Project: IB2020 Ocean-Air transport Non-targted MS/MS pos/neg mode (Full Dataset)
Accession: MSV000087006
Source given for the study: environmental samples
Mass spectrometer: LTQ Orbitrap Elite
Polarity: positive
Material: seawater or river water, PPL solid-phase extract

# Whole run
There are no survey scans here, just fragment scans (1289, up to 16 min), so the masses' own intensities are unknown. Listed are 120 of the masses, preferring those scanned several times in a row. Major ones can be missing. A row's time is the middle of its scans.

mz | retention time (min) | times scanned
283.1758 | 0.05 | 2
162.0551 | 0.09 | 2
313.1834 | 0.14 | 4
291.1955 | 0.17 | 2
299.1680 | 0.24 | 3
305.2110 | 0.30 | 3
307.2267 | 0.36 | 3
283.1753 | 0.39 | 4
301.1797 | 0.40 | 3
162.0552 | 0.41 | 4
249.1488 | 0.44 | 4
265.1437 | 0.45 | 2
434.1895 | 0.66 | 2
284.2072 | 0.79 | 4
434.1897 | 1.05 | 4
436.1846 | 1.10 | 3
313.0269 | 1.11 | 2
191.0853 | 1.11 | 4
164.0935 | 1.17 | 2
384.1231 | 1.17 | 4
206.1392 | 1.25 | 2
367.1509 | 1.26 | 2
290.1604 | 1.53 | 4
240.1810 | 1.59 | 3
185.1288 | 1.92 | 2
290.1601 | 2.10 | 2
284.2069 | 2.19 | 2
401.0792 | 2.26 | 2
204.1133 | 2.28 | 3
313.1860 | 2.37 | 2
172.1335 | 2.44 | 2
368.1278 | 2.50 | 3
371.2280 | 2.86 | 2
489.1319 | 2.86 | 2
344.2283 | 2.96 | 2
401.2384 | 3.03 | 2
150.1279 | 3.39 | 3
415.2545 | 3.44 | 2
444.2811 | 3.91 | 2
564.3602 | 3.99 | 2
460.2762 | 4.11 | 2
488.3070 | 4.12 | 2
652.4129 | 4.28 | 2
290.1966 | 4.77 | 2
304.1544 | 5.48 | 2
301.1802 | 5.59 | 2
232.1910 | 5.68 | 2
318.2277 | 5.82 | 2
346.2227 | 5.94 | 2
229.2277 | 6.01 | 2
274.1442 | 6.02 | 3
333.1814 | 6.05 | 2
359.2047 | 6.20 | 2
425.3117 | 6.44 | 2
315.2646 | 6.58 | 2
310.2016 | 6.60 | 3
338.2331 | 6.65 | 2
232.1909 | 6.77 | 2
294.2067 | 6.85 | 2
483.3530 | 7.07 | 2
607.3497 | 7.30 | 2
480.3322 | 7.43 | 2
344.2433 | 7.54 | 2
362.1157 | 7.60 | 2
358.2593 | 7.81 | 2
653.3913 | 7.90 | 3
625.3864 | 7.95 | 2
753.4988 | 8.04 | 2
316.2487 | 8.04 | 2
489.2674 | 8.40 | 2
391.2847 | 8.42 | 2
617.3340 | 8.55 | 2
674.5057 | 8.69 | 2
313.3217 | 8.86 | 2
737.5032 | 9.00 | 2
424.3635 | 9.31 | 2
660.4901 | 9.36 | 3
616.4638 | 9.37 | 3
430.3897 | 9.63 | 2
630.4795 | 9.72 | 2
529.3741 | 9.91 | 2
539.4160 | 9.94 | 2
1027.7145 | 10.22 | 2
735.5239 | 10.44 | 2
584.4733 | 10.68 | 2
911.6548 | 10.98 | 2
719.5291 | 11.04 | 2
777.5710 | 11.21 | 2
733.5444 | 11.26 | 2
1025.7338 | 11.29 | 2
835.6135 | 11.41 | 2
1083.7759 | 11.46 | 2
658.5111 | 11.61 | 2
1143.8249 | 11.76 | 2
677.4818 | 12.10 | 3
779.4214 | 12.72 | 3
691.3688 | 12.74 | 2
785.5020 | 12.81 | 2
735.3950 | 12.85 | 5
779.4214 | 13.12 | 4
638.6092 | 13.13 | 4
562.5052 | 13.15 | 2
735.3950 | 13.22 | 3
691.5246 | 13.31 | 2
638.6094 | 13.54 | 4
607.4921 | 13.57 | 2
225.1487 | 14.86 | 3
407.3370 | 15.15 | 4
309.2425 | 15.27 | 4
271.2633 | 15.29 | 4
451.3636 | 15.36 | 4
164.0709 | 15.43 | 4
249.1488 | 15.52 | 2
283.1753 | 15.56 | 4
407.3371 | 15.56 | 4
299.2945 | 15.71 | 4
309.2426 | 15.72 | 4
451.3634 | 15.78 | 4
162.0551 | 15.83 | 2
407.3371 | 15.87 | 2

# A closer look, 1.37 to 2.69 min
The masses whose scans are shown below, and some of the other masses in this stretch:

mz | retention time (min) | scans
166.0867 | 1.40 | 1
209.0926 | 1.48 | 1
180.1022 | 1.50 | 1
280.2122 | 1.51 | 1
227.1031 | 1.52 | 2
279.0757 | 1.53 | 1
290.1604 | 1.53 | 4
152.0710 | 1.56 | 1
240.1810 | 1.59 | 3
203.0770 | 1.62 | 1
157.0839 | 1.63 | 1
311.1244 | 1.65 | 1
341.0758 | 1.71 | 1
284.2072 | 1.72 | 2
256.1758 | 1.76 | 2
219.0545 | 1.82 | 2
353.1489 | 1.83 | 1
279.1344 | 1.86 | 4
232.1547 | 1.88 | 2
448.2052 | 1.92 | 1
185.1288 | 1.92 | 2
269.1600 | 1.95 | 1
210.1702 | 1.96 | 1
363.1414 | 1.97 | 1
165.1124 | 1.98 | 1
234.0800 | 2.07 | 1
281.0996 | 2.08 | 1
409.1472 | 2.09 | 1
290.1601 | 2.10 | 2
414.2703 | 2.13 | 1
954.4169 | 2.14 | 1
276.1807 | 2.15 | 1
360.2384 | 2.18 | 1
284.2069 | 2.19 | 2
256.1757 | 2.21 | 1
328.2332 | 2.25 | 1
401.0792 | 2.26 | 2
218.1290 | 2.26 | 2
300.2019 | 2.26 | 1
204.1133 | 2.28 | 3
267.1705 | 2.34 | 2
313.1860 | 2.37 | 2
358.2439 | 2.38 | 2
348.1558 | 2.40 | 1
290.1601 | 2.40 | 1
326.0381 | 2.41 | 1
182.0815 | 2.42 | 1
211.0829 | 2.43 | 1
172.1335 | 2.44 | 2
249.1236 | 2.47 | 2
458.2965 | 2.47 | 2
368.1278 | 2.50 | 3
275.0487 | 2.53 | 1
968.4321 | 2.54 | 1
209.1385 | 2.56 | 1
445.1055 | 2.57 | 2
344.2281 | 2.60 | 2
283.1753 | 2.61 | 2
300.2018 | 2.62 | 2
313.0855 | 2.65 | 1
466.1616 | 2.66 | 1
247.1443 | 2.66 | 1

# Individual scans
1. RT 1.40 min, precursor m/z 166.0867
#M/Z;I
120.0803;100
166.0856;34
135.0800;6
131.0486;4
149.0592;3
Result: Ion formula C9H12NO2+; adduct and structure open. (p = 1.00). Class: Carboxylic acids and derivatives.
Assigned peaks: 166.0856 = precursor; 131.0486 = C9H7O+ (H2O + NH3 lost); 120.0803 = C8H10N+ (CH2O2 lost)

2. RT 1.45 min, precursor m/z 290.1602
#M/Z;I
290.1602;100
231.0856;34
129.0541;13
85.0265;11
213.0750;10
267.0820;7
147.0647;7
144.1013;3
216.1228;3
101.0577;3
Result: Ion formula C13H24NO6+; adduct and structure open. (p = 1.00).
Assigned peaks: 290.1602 = precursor; 231.0856 = C10H15O6+ (C3H9N lost); 216.1228 = C10H18NO4+ (C3H6O2 lost); 213.0750 = C10H13O5+; 147.0647 = C6H11O4+; 144.1013 = C7H14NO2+; 129.0541 = C6H9O3+

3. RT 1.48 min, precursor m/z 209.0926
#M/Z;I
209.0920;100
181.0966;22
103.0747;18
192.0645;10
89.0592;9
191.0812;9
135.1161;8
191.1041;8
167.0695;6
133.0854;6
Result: Ion formula C10H13N2O3+; adduct and structure open. (p = 1.00).
Assigned peaks: 209.0920 = precursor; 192.0645 = C10H10NO3+ (NH3 lost); 191.0812 = C10H11N2O2+ (H2O lost); 181.0966 = C9H13N2O2+ (CO lost); 167.0695 = C9H11O3+ (CH2N2 lost); 89.0592 = C4H9O2+

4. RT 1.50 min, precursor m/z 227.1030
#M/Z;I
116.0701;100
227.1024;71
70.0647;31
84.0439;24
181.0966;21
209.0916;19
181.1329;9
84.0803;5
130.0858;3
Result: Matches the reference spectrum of PyroGlu-Pro. Formula C10H14N2O4, ion [M+H]+, structure O=C1CCC(C(=O)N2CCCC2C(=O)O)N1.
Assigned peaks: 227.1024 = precursor; 209.0916 = C10H13N2O3+ (H2O lost); 181.0966 = C9H13N2O2+ (CH2O2 lost); 116.0701 = C5H10NO2+; 84.0803 = C5H10N+; 84.0439 = C4H6NO+ (piece *C1CCC(=O)N1); 70.0647 = C4H8N+ pyrrolinium (proline/pyrrolidine immonium)

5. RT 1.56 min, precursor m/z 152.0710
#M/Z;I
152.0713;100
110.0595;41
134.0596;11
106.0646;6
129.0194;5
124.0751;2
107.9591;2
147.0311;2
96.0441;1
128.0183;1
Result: Ion formula C8H10NO2+; adduct and structure open. (p = 1.00).
Assigned peaks: 152.0713 = precursor; 134.0596 = C8H8NO+ (H2O lost); 124.0751 = C7H10NO+ (CO lost); 110.0595 = C6H8NO+ (C2H2O lost); 106.0646 = C7H8N+ (CH2O2 lost)

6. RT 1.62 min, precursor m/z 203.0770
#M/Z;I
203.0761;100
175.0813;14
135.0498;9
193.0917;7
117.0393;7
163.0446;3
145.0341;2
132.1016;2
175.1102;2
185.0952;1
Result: Losses from the precursor: CO to 175.0813. Fragments with one fitting formula: 132.1016 C6H14NO2+. Formula: undetermined. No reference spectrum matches.

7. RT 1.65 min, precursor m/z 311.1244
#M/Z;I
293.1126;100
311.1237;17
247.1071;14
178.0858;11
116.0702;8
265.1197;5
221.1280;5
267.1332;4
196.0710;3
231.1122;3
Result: Likely formula C14H18N2O6 ([M+H]+, ion C14H19N2O6+). (p = 0.88).
Assigned peaks: 311.1237 = precursor; 293.1126 = C14H17N2O5+ (H2O lost); 267.1332 = C13H19N2O4+ (CO2 lost); 247.1071 = C13H15N2O3+ (CH2O2 + H2O lost); 221.1280 = C12H17N2O2+ (C2H2O4 lost); 178.0858 = C10H12NO2+; 116.0702 = C5H10NO2+
Possible structures for C14H18N2O6 [M+H]+ (probability): 0.14 O=C(O)CCCNC1=CC(=O)C(NCCCC(=O)O)=CC1=O; 0.06 O=C(O)CCCCNC=CC1=CC(C(=O)O)=NC(C(=O)O)C1 (in silico); 0.80 other

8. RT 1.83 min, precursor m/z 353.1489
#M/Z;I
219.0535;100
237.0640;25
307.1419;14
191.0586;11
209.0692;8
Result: Losses from the precursor: CH2O2 to 307.1419. Ranked ion formulas (unconfirmed): C16H27NaO5P+ 0.38. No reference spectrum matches.

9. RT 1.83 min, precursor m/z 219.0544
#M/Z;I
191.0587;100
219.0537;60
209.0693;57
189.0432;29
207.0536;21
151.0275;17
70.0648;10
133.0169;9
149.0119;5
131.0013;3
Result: Probably not a sample metabolite as such: calcium adduct ion, CaC7H15O5+. (p = 0.92)

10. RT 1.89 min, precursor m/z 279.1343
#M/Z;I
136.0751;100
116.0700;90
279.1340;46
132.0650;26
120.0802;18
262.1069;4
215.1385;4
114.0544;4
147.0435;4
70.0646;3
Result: [M+H]+, C14H18N2O4, NC(Cc1ccc(O)cc1)C(=O)N1CCCC1C(=O)O, tyrosyl-proline [level 2].
Assigned peaks: 279.1340 = precursor; 262.1069 = C14H16NO4+ (NH3 lost); 147.0435 = C9H7O2+; 136.0751 = C8H10NO+ tyrosine immonium; 132.0650 = C5H10NO3+; 120.0802 = C8H10N+ phenylalanine immonium; 116.0700 = C5H10NO2+ (piece *N1CCCC1C(=O)O); 114.0544 = C5H8NO2+ (piece *N1CCCC1C(=O)O); 70.0646 = C4H8N+ pyrrolinium (proline/pyrrolidine immonium)

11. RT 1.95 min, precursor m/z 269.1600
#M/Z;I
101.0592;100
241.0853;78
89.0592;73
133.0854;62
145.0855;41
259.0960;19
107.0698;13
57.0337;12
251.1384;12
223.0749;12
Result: Likely formula C11H24O7 ([M+H]+, ion C11H25O7+). (p = 0.95).
Assigned peaks: 145.0855 = C7H13O3+; 133.0854 = C6H13O3+; 107.0698 = C4H11O3+; 101.0592 = C5H9O2+; 89.0592 = C4H9O2+; 57.0337 = C3H5O+
Possible structures for C11H24O7 [M+H]+ (probability): 0.15 1,3-bis[2-(2-hydroxyethoxy)ethoxy]propan-2-ol, OCCOCCOCC(O)COCCOCCO; 0.08 OCCOCCOCCOCC(O)COCCO (in silico); 0.08 OCCOCCOCCOCCOCC(O)CO; 0.04 2-[2-[1,3-bis(2-hydroxyethoxy)propan-2-yloxy]ethoxy]ethanol, OCCOCCOC(COCCO)COCCO; 0.65 other

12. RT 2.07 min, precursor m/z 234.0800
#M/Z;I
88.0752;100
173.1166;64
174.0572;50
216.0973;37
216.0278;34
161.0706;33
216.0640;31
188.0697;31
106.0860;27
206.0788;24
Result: Losses from the precursor: C2H4O2 to 174.0572. Fragments with one fitting formula: 106.0860 C4H12NO2+, 88.0752 C4H10NO+. Formula: undetermined. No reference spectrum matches.

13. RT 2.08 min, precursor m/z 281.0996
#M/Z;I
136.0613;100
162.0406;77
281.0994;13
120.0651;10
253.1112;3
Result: Tentatively 3-hydroxy-2-(7H-purin-6-ylcarbamoylamino)butanoic acid, CC(O)C(NC(=O)Nc1ncnc2nc[nH]c12)C(=O)O (C10H12N6O4, [M+H]+). (p = 0.66).
Assigned peaks: 281.0994 = precursor; 162.0406 = C6H4N5O+; 136.0613 = C5H6N5+; 120.0651 = C4H10NO3+
Possible structures for C10H12N6O4 [M+H]+ (probability): 0.66 3-hydroxy-2-(7H-purin-6-ylcarbamoylamino)butanoic acid, CC(O)C(NC(=O)Nc1ncnc2nc[nH]c12)C(=O)O; 0.34 other

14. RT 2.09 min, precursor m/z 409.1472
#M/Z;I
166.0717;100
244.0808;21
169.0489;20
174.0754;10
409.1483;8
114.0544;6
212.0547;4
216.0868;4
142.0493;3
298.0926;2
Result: Ranked ion formulas (unconfirmed): C16H21N6O7+ 0.66. The first would be C16H20N6O7 as [M+H]+. If C16H21N6O7+: fragment formulas: 244.0808 C10H14NO6+, 212.0547 C9H10NO5+, 174.0754 C7H12NO4+, 169.0489 C8H9O4+, 166.0717 C6H8N5O+, 114.0544 C5H8NO2+. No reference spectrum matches.

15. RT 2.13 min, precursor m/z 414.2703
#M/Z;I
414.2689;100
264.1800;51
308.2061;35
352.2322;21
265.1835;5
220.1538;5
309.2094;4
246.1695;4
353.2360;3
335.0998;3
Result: Likely formula C18H39NO9 ([M+H]+, ion C18H40NO9+). (p = 0.96).
Assigned peaks: 414.2689 = precursor; 352.2322 = C16H34NO7+ (C2H6O2 lost); 308.2061 = C14H30NO6+; 264.1800 = C12H26NO5+; 220.1538 = C10H22NO4+

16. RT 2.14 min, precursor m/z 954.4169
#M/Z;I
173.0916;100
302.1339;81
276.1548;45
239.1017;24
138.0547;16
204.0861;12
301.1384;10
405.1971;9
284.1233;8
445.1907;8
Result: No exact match. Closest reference: (NAG)(NAM)-AemG, CC(=O)NC1C(OC2C(CO)OC(O)C(NC(C)=O)C2OC(C)C(=O)NC(C)C(=O)NC(CCC(=O)NC(CCCC(N)C(=O)O)C(=O)NCC(=O)O)C(=O)O)OC(CO)C(O)C1O ([M+H]+ 926.3837), shifted by +28.0313 (+C2H4). Ion C38H64N7O21+, neutral C38H63N7O21.
Assigned peaks: 405.1971 = C16H29N4O8+; 301.1384 = C13H21N2O6+; 284.1233 = C12H18N3O5+; 239.1017 = C11H15N2O4+; 204.0861 = C8H14NO5+; 173.0916 = C7H13N2O3+; 138.0547 = C7H8NO2+

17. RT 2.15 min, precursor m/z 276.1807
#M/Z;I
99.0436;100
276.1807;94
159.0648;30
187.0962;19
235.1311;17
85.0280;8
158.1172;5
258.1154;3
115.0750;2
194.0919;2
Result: Ion formula C13H26NO5+; adduct and structure open. (p = 0.98).
Assigned peaks: 276.1807 = precursor; 187.0962 = C9H15O4+ (C4H11NO lost); 159.0648 = C7H11O4+; 158.1172 = C8H16NO2+; 99.0436 = C5H7O2+; 85.0280 = C4H5O2+

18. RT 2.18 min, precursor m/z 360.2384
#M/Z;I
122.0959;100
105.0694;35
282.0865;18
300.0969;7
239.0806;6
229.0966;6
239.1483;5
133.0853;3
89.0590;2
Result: Tentative composition C18H34NO6+. (p = 0.78).
Assigned peaks: 239.1483 = C10H23O6+; 105.0694 = C8H9+

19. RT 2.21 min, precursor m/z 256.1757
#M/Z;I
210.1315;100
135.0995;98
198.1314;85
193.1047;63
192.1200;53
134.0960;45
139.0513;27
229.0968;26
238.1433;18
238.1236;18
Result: Formula: undetermined. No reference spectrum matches.

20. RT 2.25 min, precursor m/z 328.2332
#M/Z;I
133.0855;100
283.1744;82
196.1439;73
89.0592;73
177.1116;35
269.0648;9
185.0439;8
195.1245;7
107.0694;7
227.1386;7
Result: Tentatively CCOCCOCCOCCOCCOCCOCCO (C14H30O7, [M+NH4]+). (p = 0.58).
Assigned peaks: 283.1744 = C12H27O7+ (C2H7N lost); 177.1116 = C8H17O4+; 133.0855 = C6H13O3+; 107.0694 = C4H11O3+; 89.0592 = C4H9O2+
Possible structures for C14H30O7 [M+NH4]+ (probability): 0.58 CCOCCOCCOCCOCCOCCOCCO; 0.42 other

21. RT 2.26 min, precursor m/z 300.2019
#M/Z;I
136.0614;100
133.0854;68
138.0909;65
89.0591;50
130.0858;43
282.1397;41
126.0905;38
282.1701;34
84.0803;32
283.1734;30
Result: Tentative composition C12H30NO7+.

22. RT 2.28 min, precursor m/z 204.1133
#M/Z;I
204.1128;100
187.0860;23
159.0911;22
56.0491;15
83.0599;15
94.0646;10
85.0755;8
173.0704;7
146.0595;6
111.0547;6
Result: C11H13N3O, seen as [M+H]+. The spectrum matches 4-Aminoantipyrine, Cc1c(N)c(=O)n(-c2ccccc2)n1C (MSI level 2).
Assigned peaks: 204.1128 = precursor; 187.0860 = C11H11N2O+ (NH3 lost); 173.0704 = C10H9N2O+ (CH5N lost); 159.0911 = C10H11N2+ (CH3NO lost); 146.0595 = C9H8NO+ (C2H6N2 lost); 111.0547 = C5H7N2O+ (C6H7N lost); 94.0646 = C6H8N+; 85.0755 = C4H9N2+; 83.0599 = C4H7N2+; 56.0491 = C3H6N+

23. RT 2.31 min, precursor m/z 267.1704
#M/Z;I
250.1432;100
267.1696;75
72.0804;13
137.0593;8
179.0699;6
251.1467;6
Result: Likely COc1cc(CCC(=O)NCCCCN)ccc1O (C14H22N2O3, [M+H]+). (p = 0.74).
Assigned peaks: 267.1696 = precursor; 250.1432 = C14H20NO3+ (NH3 lost); 179.0699 = C10H11O3+ (piece *C(=O)CCc1ccc(O)c(OC)c1); 137.0593 = C8H9O2+ (piece *Cc1ccc(O)c(OC)c1); 72.0804 = C4H10N+ (piece *CCCCN)
Possible structures for C14H22N2O3 [M+H]+ (probability): 0.74 COc1cc(CCC(=O)NCCCCN)ccc1O; 0.26 other

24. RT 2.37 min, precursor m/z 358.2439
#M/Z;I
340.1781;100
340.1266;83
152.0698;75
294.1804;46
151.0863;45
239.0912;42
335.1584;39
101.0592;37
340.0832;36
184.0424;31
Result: Tentative composition C15H36NO8+. This scan alone may not settle the call.

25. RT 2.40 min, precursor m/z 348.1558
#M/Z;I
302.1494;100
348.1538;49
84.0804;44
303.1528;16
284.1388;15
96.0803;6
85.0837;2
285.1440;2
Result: Likely formula C17H21N3O5 ([M+H]+, ion C17H22N3O5+). (p = 0.90).
Assigned peaks: 348.1538 = precursor; 302.1494 = C16H20N3O3+ (CH2O2 lost); 284.1388 = C16H18N3O2+ (CH2O2 + H2O lost); 96.0803 = C6H10N+; 84.0804 = C5H10N+

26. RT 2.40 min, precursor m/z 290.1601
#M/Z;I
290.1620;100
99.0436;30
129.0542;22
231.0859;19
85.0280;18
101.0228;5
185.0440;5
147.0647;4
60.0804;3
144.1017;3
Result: Lipid: CAR 6:1;O2 (C13H23NO6, [M+H]+).
Assigned peaks: 290.1620 = precursor; 231.0859 = C10H15O6+ (C3H9N lost); 147.0647 = C6H11O4+; 144.1017 = C7H14NO2+; 129.0542 = C6H9O3+; 101.0228 = C4H5O3+; 99.0436 = C5H7O2+; 85.0280 = C4H5O2+; 60.0804 = C3H10N+

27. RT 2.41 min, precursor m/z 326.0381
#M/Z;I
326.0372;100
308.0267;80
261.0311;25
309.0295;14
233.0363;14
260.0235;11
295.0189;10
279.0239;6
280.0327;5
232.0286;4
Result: Likely Urothion, CSc1c(C(O)CO)sc2nc3nc(N)[nH]c(=O)c3nc12 (C11H11N5O3S2, [M+H]+). (p = 0.77).
Assigned peaks: 326.0372 = precursor; 308.0267 = C11H10N5O2S2+ (H2O lost); 295.0189 = C10H9N5O2S2+•; 261.0311 = C10H7N5O2S+•; 260.0235 = C10H6N5O2S+; 232.0286 = C9H6N5OS+ (C2H6O2S lost)
Possible structures for C11H11N5O3S2 [M+H]+ (probability): 0.77 Urothion, CSc1c(C(O)CO)sc2nc3nc(N)[nH]c(=O)c3nc12; 0.23 other

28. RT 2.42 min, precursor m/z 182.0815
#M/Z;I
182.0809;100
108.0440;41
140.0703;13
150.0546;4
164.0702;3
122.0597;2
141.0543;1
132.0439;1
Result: Tentatively N-(4-hydroxy-3-methoxyphenyl)acetamide, COc1cc(NC(C)=O)ccc1O (C9H11NO3, [M+H]+). (p = 0.53).
Assigned peaks: 182.0809 = precursor; 164.0702 = C9H10NO2+ (H2O lost); 150.0546 = C8H8NO2+ (CH4O lost); 140.0703 = C7H10NO2+ (C2H2O lost); 122.0597 = C7H8NO+ (C2H4O2 lost); 108.0440 = C6H6NO+ (C3H6O2 lost)
Possible structures for C9H11NO3 [M+H]+ (probability): 0.53 N-(4-hydroxy-3-methoxyphenyl)acetamide, COc1cc(NC(C)=O)ccc1O; 0.09 N-(3-hydroxy-4-methoxyphenyl)acetamide, COc1ccc(NC(C)=O)cc1O; 0.38 other

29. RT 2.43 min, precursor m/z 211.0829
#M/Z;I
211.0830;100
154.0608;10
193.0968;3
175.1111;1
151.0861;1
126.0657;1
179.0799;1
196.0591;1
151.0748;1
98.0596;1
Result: Likely formula C8H10N4O3 ([M+H]+, ion C8H11N4O3+). (p = 0.97).
Assigned peaks: 211.0830 = precursor; 154.0608 = C6H8N3O2+ (C2H3NO lost); 126.0657 = C5H8N3O+ (C3H3NO2 lost); 98.0596 = C5H8NO+
Possible structures for C8H10N4O3 [M+H]+ (probability): 0.10 1,3,7-trimethyluric acid, Cn1c(=O)c2c(nc(O)n2C)n(C)c1=O; 0.04 1,3,9-trimethyluric acid, Cn1c(=O)c2[nH]c(=O)n(C)c2n(C)c1=O; 0.03 1,7,9-trimethyl-3H-purine-2,6,8-trione, Cn1c(=O)[nH]c2c(c1=O)n(C)c(=O)n2C; 0.83 other

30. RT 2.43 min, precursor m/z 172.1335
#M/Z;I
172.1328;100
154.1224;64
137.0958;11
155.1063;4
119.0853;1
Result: [M+H]+, C9H17NO2, NCC1(CC(=O)O)CCCCC1, gabapentin [level 2].
Assigned peaks: 172.1328 = precursor; 155.1063 = C9H15O2+ (NH3 lost); 154.1224 = C9H16NO+ (H2O lost); 137.0958 = C9H13O+ (H2O + NH3 lost); 119.0853 = C9H11+ (2 H2O + NH3 lost)

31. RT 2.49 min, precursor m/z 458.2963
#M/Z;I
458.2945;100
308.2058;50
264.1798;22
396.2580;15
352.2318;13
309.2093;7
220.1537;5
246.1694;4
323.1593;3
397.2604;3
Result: Likely formula C20H43NO10 ([M+H]+, ion C20H44NO10+). (p = 0.79).
Assigned peaks: 458.2945 = precursor; 396.2580 = C18H38NO8+ (C2H6O2 lost); 352.2318 = C16H34NO7+; 308.2058 = C14H30NO6+; 264.1798 = C12H26NO5+; 246.1694 = C12H24NO4+; 220.1537 = C10H22NO4+
Possible structures for C20H43NO10 [M+H]+ (probability): 0.15 OCCOCCOCCOCCN(CCOCCOCCO)CCOCCOCCO (in silico); 0.03 OCCOCCOCCOCCN(CCOCCO)CCOCCOCCOCCO (in silico); 0.82 other

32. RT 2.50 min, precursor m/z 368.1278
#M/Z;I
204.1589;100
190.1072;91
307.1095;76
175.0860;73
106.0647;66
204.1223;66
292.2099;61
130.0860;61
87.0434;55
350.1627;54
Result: Tentative composition C16H22N3O5S+. (p = 0.57).
Assigned peaks: 307.1095 = C15H19N2O3S+ (CH3NO2 lost); 204.1223 = C9H18NO4+; 190.1072 = C8H16NO4+; 175.0860 = C10H11N2O+; 130.0860 = C6H12NO2+; 106.0647 = C7H8N+; 87.0434 = C4H7O2+

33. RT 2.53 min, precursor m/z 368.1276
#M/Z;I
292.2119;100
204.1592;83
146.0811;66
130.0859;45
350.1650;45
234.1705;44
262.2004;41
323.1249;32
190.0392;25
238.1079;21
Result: Ion formula C16H22N3O5S+; adduct and structure open. This scan alone may not settle the call.

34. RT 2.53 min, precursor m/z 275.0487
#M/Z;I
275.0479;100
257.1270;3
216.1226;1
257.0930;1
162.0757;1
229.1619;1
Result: Tentative composition C13H11N2O3S+.

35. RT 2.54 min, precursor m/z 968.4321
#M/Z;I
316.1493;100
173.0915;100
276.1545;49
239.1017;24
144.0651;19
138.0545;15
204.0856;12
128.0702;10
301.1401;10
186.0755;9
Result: Fragments with one fitting formula: 173.0915 C7H13N2O3+, 144.0651 C6H10NO3+, 138.0545 C7H8NO2+, 128.0702 C6H10NO2+. Formula: undetermined. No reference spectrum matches.

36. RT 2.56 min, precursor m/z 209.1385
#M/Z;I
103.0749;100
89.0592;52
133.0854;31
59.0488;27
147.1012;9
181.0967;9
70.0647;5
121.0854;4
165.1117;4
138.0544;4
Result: Likely COCCOCCOCCOCCO (C9H20O5, [M+H]+). (p = 0.81).
Assigned peaks: 165.1117 = C7H17O4+ (C2H4O lost); 147.1012 = C7H15O3+ (piece *CCOCCOCCOC); 133.0854 = C6H13O3+ (C3H8O2 lost); 121.0854 = C5H13O3+ (C4H8O2 lost); 103.0749 = C5H11O2+ (piece *CCOCCOC); 89.0592 = C4H9O2+; 59.0488 = C3H7O+
Possible structures for C9H20O5 [M+H]+ (probability): 0.81 COCCOCCOCCOCCO; 0.19 other

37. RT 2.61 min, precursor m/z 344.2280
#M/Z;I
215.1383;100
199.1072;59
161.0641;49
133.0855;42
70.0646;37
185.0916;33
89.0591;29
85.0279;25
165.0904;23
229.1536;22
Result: Tentative composition C14H34NO8+.

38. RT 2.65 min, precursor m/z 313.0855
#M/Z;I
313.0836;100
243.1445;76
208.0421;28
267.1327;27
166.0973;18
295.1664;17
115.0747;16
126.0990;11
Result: Ion formula C13H17N2O5S+; adduct and structure open. This scan alone may not settle the call.

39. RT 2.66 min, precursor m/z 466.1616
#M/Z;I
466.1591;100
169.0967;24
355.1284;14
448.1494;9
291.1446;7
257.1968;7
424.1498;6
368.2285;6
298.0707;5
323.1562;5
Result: Formula C24H23N3O7 ([M+H]+), rings plus double bonds: 15. No structure assigned.
Assigned peaks: 466.1591 = precursor; 448.1494 = C24H22N3O6+ (H2O lost); 355.1284 = C19H19N2O5+; 298.0707 = C16H12NO5+; 169.0967 = C8H13N2O2+

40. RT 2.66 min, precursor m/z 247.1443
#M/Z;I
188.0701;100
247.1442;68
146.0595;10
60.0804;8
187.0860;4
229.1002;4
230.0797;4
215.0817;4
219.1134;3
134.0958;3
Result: Ion formula C14H19N2O2+; adduct and structure open. (p = 1.00).
Assigned peaks: 247.1442 = precursor; 188.0701 = C11H10NO2+ (C3H9N lost); 187.0860 = C11H11N2O+ (C3H8O lost); 146.0595 = C9H8NO+; 60.0804 = C3H10N+

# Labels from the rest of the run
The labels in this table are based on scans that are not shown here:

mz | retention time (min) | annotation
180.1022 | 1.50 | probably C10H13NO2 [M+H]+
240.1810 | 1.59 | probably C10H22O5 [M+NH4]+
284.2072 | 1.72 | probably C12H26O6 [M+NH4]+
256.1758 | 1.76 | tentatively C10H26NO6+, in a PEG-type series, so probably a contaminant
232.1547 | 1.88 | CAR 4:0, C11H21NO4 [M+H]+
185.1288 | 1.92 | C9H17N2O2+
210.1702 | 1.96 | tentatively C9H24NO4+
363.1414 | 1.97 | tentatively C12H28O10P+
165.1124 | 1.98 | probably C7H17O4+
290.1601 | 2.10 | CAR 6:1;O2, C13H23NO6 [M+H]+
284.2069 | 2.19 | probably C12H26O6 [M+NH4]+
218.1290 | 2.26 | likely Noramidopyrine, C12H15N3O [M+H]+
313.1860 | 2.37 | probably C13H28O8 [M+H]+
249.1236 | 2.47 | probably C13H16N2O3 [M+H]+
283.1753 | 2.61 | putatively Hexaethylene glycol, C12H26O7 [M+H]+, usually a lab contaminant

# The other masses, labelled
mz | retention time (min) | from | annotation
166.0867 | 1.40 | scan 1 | C9H12NO2+
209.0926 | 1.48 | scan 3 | C10H13N2O3+
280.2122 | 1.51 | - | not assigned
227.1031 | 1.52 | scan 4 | putatively PyroGlu-Pro, C10H14N2O4 [M+H]+
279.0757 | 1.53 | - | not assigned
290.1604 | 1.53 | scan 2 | C13H24NO6+
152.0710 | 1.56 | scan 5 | C8H10NO2+
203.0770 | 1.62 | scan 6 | not assigned
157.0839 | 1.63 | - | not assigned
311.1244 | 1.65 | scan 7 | probably C14H18N2O6 [M+H]+
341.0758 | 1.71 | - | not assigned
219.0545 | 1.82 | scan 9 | probably a calcium adduct ion
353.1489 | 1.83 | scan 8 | not assigned
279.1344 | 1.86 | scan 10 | putatively tyrosyl-proline, C14H18N2O4 [M+H]+
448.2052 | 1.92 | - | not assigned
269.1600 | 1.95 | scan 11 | probably C11H24O7 [M+H]+
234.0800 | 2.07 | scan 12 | not assigned
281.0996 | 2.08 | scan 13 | tentatively 3-hydroxy-2-(7H-purin-6-ylcarbamoylamino)butanoic acid, C10H12N6O4 [M+H]+
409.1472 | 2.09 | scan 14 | not assigned
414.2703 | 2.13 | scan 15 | probably C18H39NO9 [M+H]+
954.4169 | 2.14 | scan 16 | probably C38H63N7O21 [M+H]+
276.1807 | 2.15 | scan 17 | C13H26NO5+
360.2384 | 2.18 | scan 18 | tentatively C18H34NO6+
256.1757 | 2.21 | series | likely an ethoxylated polymer, one of a series 44.026 Da apart in neutral mass
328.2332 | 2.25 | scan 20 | tentatively CCOCCOCCOCCOCCOCCOCCO, C14H30O7 [M+NH4]+, usually a lab contaminant
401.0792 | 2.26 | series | likely an ethoxylated polymer, one of a series 44.026 Da apart in neutral mass
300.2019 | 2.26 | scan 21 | tentatively C12H30NO7+, in a PEG-type series, so probably a contaminant
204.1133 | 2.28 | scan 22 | putatively 4-Aminoantipyrine, C11H13N3O [M+H]+
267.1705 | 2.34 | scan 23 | likely COc1cc(CCC(=O)NCCCCN)ccc1O, C14H22N2O3 [M+H]+
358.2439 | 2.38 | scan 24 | tentatively C15H36NO8+
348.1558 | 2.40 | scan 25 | probably C17H21N3O5 [M+H]+
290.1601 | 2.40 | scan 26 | CAR 6:1;O2, C13H23NO6 [M+H]+
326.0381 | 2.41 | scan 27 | likely Urothion, C11H11N5O3S2 [M+H]+
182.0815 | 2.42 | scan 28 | tentatively N-(4-hydroxy-3-methoxyphenyl)acetamide, C9H11NO3 [M+H]+
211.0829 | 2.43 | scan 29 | probably C8H10N4O3 [M+H]+
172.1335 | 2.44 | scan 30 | putatively gabapentin, C9H17NO2 [M+H]+
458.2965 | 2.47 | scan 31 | probably C20H43NO10 [M+H]+
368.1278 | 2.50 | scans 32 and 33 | tentatively C16H22N3O5S+
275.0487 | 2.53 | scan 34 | tentatively C13H11N2O3S+
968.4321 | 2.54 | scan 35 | not assigned
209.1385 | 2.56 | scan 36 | likely COCCOCCOCCOCCO, C9H20O5 [M+H]+, usually a lab contaminant
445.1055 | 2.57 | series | likely an ethoxylated polymer, one of a series 44.026 Da apart in neutral mass
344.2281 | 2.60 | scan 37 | tentatively C14H34NO8+, in a PEG-type series, so probably a contaminant
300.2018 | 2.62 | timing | probably [M+NH4]+ of the molecule that gives 283.1753 (putatively Hexaethylene glycol), usually a lab contaminant
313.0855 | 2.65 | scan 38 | probably C13H17N2O5S+
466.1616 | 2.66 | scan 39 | probably C24H23N3O7 [M+H]+
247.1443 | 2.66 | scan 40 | C14H19N2O2+

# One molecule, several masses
- At 2.61 min, 2 masses probably come from one molecule, putatively Hexaethylene glycol (C12H26O7), usually a lab contaminant: 283.1753 [M+H]+ and 300.2018 [M+NH4]+.